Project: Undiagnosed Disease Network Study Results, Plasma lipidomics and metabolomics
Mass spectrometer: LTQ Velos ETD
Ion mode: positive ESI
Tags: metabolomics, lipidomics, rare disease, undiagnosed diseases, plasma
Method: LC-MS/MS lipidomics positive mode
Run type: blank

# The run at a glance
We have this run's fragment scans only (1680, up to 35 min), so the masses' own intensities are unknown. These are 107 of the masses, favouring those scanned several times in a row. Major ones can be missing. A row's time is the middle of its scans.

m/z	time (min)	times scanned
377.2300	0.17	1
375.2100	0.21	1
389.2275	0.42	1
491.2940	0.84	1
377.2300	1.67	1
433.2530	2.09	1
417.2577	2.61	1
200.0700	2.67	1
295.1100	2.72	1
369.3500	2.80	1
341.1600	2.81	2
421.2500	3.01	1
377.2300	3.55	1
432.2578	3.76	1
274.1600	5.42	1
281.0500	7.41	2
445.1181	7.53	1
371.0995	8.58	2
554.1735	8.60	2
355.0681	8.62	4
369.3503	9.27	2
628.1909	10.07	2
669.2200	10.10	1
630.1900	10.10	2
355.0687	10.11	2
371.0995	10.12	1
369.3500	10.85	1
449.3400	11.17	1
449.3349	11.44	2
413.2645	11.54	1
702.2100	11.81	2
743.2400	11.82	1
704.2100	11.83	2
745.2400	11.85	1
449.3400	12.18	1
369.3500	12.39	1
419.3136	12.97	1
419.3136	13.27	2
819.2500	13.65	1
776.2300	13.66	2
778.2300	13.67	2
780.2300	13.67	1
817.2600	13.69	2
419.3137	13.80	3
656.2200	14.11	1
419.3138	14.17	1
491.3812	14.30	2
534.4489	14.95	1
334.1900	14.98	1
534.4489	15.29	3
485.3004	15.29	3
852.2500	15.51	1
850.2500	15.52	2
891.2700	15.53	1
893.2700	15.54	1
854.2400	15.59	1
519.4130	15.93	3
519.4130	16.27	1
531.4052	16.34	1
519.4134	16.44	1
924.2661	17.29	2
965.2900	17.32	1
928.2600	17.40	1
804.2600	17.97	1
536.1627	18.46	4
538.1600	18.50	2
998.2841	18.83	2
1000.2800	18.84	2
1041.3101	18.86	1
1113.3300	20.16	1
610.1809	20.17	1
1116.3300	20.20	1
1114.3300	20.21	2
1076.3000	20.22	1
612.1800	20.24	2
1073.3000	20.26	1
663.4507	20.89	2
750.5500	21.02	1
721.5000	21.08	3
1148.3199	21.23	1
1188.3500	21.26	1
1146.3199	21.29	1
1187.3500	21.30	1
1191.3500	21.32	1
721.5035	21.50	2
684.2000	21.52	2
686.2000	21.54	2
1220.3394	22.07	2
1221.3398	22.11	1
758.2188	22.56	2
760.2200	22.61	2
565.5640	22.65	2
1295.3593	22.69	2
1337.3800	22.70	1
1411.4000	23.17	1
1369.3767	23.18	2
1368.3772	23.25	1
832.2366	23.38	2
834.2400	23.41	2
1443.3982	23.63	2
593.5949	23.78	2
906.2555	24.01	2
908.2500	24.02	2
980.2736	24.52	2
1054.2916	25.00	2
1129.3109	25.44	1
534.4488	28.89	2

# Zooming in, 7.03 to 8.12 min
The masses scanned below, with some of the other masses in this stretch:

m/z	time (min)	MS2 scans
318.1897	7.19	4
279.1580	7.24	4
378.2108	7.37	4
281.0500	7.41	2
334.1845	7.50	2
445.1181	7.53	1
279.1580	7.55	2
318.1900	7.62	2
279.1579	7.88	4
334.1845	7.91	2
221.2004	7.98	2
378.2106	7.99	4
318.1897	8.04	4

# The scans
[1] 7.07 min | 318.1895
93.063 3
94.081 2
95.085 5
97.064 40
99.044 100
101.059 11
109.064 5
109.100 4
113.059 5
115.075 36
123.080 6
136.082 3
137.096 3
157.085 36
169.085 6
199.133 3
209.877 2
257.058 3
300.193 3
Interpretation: Likely formula C15H24O6 ([M+NH4]+, ion C15H28NO6+). (p = 0.88).
Chance of each structure for C15H24O6 [M+NH4]+: CC=COC1C(C2COC(C)(C)O2)OC2OC(C)(C)OC21: 11%; other: 89%
Peaks: 95.085 C7H11+; 97.064 C6H9O+; 99.044 C5H7O2+; 101.059 C5H9O2+; 109.064 C7H9O+; 113.059 C6H9O2+; 115.075 C6H11O2+; 123.080 C8H11O+; 157.085 C8H13O3+; 169.085 C9H13O3+

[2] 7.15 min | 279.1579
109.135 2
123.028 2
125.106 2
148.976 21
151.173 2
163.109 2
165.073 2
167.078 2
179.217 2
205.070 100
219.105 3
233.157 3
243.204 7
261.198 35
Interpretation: Ion formula probably C16H23O4+. This scan alone may not settle the call. Some main peaks are unassigned, so the spectrum may be mixed.

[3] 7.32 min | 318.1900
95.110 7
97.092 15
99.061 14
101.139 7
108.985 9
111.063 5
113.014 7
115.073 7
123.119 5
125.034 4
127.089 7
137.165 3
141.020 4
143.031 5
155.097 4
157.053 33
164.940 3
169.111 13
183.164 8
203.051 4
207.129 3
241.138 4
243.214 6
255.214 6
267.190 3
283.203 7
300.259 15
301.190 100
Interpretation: Ion formula C15H28NO6+; adduct and structure open. This scan alone may not settle the call. (p = 0.97).
Peaks: 157.053 C10H7NO+•

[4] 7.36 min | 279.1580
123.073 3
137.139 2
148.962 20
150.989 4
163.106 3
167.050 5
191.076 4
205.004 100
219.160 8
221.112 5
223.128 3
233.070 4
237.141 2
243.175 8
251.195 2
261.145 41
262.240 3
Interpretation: Ion formula C16H23O4+; adduct and structure open. This scan alone may not settle the call. Some main peaks are unassigned, so the spectrum may be mixed.

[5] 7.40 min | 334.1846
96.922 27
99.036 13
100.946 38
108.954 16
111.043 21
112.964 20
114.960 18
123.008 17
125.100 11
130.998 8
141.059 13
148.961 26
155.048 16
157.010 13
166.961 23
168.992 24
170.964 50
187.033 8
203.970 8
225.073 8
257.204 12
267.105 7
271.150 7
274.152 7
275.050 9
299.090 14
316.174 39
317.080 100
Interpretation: Ion formula probably C15H28NO7+. This scan alone may not settle the call. Some main peaks are unassigned, so the spectrum may be mixed.

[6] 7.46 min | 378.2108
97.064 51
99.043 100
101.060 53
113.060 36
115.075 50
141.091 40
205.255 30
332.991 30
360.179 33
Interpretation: Ion formula probably C17H32NO8+. This spectrum alone may not be enough to confirm it. (p = 0.53).
Peaks: 97.064 C6H9O+; 99.043 C5H7O2+; 101.060 C5H9O2+; 113.060 C6H9O2+; 115.075 C6H11O2+; 141.091 C8H13O2+; 360.179 C17H28O8+•

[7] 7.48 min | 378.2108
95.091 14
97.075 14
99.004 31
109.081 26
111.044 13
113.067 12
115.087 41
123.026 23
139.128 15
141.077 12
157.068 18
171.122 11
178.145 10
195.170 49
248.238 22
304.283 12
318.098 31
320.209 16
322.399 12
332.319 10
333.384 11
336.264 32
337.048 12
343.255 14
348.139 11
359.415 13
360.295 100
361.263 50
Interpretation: Fragments with one fitting formula: 115.087 C5H11N2O+.

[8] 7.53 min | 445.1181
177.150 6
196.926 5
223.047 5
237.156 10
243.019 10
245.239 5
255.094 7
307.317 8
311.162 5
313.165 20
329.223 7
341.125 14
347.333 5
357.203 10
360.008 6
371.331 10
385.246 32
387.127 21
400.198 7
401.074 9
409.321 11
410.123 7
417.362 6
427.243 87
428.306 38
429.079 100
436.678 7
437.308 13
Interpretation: Likely siloxane background ion. This scan alone may not settle the call. (p = 0.93)

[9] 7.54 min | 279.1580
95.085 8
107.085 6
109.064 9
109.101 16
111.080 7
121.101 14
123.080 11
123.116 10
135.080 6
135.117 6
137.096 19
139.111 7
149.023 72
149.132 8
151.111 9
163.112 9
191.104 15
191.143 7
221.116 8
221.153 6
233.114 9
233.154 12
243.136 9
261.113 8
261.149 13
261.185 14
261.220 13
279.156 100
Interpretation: Likely formula C16H22O4 ([M+H]+, ion C16H23O4+). (p = 1.00).
Chance of each structure for C16H22O4 [M+H]+: Dibutyl phthalate, CCCCOC(=O)c1ccccc1C(=O)OCCCC: 16%; Octyl hydrogen phthalate, CCCCCCCCOC(=O)c1ccccc1C(=O)O: 4%; other: 80%
Peaks: 95.085 C7H11+; 107.085 C8H11+; 109.064 C7H9O+; 109.101 C8H13+; 111.080 C7H11O+; 121.101 C9H13+; 123.080 C8H11O+; 123.116 C9H15+; 135.080 C9H11O+; 135.117 C10H15+; 137.096 C9H13O+; 139.111 C9H15O+; 149.023 C8H5O3+; 149.132 C11H17+; 151.111 C10H15O+; 163.112 C11H15O+; 191.143 C13H19O+ (C3H4O3 lost); 221.116 C13H17O3+ (C3H6O lost); 221.153 C14H21O2+ (C2H2O2 lost); 233.154 C15H21O2+ (CH2O2 lost); 261.149 C16H21O3+ (H2O lost); 279.156 C16H23O4+ precursor

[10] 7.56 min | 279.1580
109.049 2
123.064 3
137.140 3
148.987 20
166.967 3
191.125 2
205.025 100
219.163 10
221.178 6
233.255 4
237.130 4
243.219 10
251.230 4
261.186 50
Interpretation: Ion formula C16H23O4+; adduct and structure open. This scan alone may not settle the call. Some main peaks are unassigned, so the spectrum may be mixed.

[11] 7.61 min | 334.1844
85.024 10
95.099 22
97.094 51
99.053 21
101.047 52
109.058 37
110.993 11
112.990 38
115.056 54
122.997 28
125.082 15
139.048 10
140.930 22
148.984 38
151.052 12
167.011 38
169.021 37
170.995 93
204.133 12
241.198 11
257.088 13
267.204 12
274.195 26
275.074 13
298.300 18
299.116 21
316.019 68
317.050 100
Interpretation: Ion formula probably C15H28NO7+. This scan alone may not settle the call. Some main peaks are unassigned, so the spectrum may be mixed.

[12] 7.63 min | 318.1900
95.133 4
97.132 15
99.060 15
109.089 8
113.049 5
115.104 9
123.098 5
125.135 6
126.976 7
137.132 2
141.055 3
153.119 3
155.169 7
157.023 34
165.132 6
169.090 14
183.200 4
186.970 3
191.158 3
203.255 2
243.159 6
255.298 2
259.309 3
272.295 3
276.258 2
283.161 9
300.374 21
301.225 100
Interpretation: Ion formula C15H28NO6+; adduct and structure open. This scan alone may not settle the call. Some main peaks are unassigned, so the spectrum may be mixed.

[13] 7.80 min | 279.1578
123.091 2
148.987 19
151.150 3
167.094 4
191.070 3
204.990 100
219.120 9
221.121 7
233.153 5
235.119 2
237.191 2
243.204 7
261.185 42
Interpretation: Ion formula C16H23O4+; adduct and structure open. This scan alone may not settle the call. Some main peaks are unassigned, so the spectrum may be mixed.

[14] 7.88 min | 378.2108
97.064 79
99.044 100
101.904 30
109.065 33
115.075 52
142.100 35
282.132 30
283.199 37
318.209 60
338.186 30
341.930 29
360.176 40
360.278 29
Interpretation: Ion formula probably C17H32NO8+. This spectrum alone may not be enough to confirm it. (p = 0.50).
Peaks: 97.064 C6H9O+; 99.044 C5H7O2+; 109.065 C7H9O+; 115.075 C6H11O2+; 282.132 C14H20NO5+; 360.176 C17H28O8+•

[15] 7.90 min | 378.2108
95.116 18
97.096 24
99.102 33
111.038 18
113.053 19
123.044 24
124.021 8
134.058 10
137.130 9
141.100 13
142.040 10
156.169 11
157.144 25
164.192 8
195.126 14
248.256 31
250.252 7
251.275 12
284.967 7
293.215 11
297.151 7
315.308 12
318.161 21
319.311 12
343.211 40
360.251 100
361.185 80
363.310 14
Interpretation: Losses from the precursor: NH3 to 361.185. Fragments with one fitting formula: 157.144 C7H17N4+.

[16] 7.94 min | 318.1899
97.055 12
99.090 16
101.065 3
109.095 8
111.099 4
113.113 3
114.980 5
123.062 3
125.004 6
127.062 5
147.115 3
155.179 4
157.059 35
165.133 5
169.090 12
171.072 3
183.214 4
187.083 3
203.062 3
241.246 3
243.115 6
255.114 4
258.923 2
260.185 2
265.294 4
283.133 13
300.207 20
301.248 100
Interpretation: Ion formula C15H28NO6+; adduct and structure open. This scan alone may not settle the call. Some main peaks are unassigned, so the spectrum may be mixed.

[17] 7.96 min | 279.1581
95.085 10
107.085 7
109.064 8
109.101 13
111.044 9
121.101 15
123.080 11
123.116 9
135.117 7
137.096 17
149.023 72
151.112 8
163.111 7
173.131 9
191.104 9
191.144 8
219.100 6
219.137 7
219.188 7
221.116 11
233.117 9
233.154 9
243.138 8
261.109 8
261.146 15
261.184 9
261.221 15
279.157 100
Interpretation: Likely formula C16H22O4 ([M+H]+, ion C16H23O4+). (p = 0.90).
Peaks: 95.085 C7H11+; 107.085 C8H11+; 109.064 C7H9O+; 109.101 C8H13+; 111.044 C6H7O2+; 121.101 C9H13+; 123.080 C8H11O+; 123.116 C9H15+; 135.117 C10H15+; 137.096 C9H13O+; 149.023 C8H5O3+; 151.112 C10H15O+; 163.111 C11H15O+; 173.131 C13H17+; 191.144 C13H19O+ (C3H4O3 lost); 219.137 C14H19O2+ (C2H4O2 lost); 221.116 C13H17O3+ (C3H6O lost); 233.117 C14H17O3+ (C2H6O lost); 233.154 C15H21O2+ (CH2O2 lost); 243.138 C16H19O2+ (2 H2O lost); 279.157 C16H23O4+ precursor

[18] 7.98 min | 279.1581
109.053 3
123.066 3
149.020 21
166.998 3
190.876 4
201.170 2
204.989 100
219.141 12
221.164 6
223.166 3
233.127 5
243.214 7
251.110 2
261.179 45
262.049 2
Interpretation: Ion formula C16H23O4+; adduct and structure open. This scan alone may not settle the call. Some main peaks are unassigned, so the spectrum may be mixed.

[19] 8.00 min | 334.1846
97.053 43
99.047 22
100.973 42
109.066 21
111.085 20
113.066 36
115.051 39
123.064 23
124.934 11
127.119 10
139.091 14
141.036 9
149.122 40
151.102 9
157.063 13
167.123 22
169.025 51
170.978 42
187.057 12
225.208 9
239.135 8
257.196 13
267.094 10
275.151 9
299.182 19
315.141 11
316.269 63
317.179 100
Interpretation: Ion formula C15H28NO7+; adduct and structure open. This scan alone may not settle the call. Some main peaks are unassigned, so the spectrum may be mixed.

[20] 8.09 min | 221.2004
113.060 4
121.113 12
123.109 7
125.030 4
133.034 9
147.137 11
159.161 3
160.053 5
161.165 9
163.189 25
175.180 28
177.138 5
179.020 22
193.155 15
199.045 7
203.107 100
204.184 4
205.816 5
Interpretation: No annotation.

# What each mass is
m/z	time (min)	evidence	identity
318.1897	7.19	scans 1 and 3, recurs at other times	probably C15H24O6 [M+NH4]+ (perhaps background, or a peak's tail)
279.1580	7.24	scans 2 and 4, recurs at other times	tentatively C16H23O4+ (the spectrum may be mixed) (perhaps background, or a peak's tail)
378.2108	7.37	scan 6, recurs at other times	tentatively C17H32NO8+ (perhaps background, or a peak's tail)
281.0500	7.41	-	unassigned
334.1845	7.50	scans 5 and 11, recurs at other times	tentatively C15H28NO7+ (the spectrum may be mixed) (perhaps background, or a peak's tail)
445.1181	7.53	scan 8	probably a siloxane background ion
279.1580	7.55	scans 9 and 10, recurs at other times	probably C16H22O4 [M+H]+ (perhaps background, or a peak's tail)
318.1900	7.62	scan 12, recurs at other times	probably C15H28NO6+ (the spectrum may be mixed) (perhaps background, or a peak's tail)
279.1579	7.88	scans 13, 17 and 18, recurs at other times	probably C16H22O4 [M+H]+ (perhaps background, or a peak's tail)
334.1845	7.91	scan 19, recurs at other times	probably C15H28NO7+ (the spectrum may be mixed) (perhaps background, or a peak's tail)
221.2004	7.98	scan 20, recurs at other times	unassigned (perhaps background, or a peak's tail)
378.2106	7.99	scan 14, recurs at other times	tentatively C17H32NO8+ (perhaps background, or a peak's tail)
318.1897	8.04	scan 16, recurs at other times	probably C15H28NO6+ (the spectrum may be mixed) (perhaps background, or a peak's tail)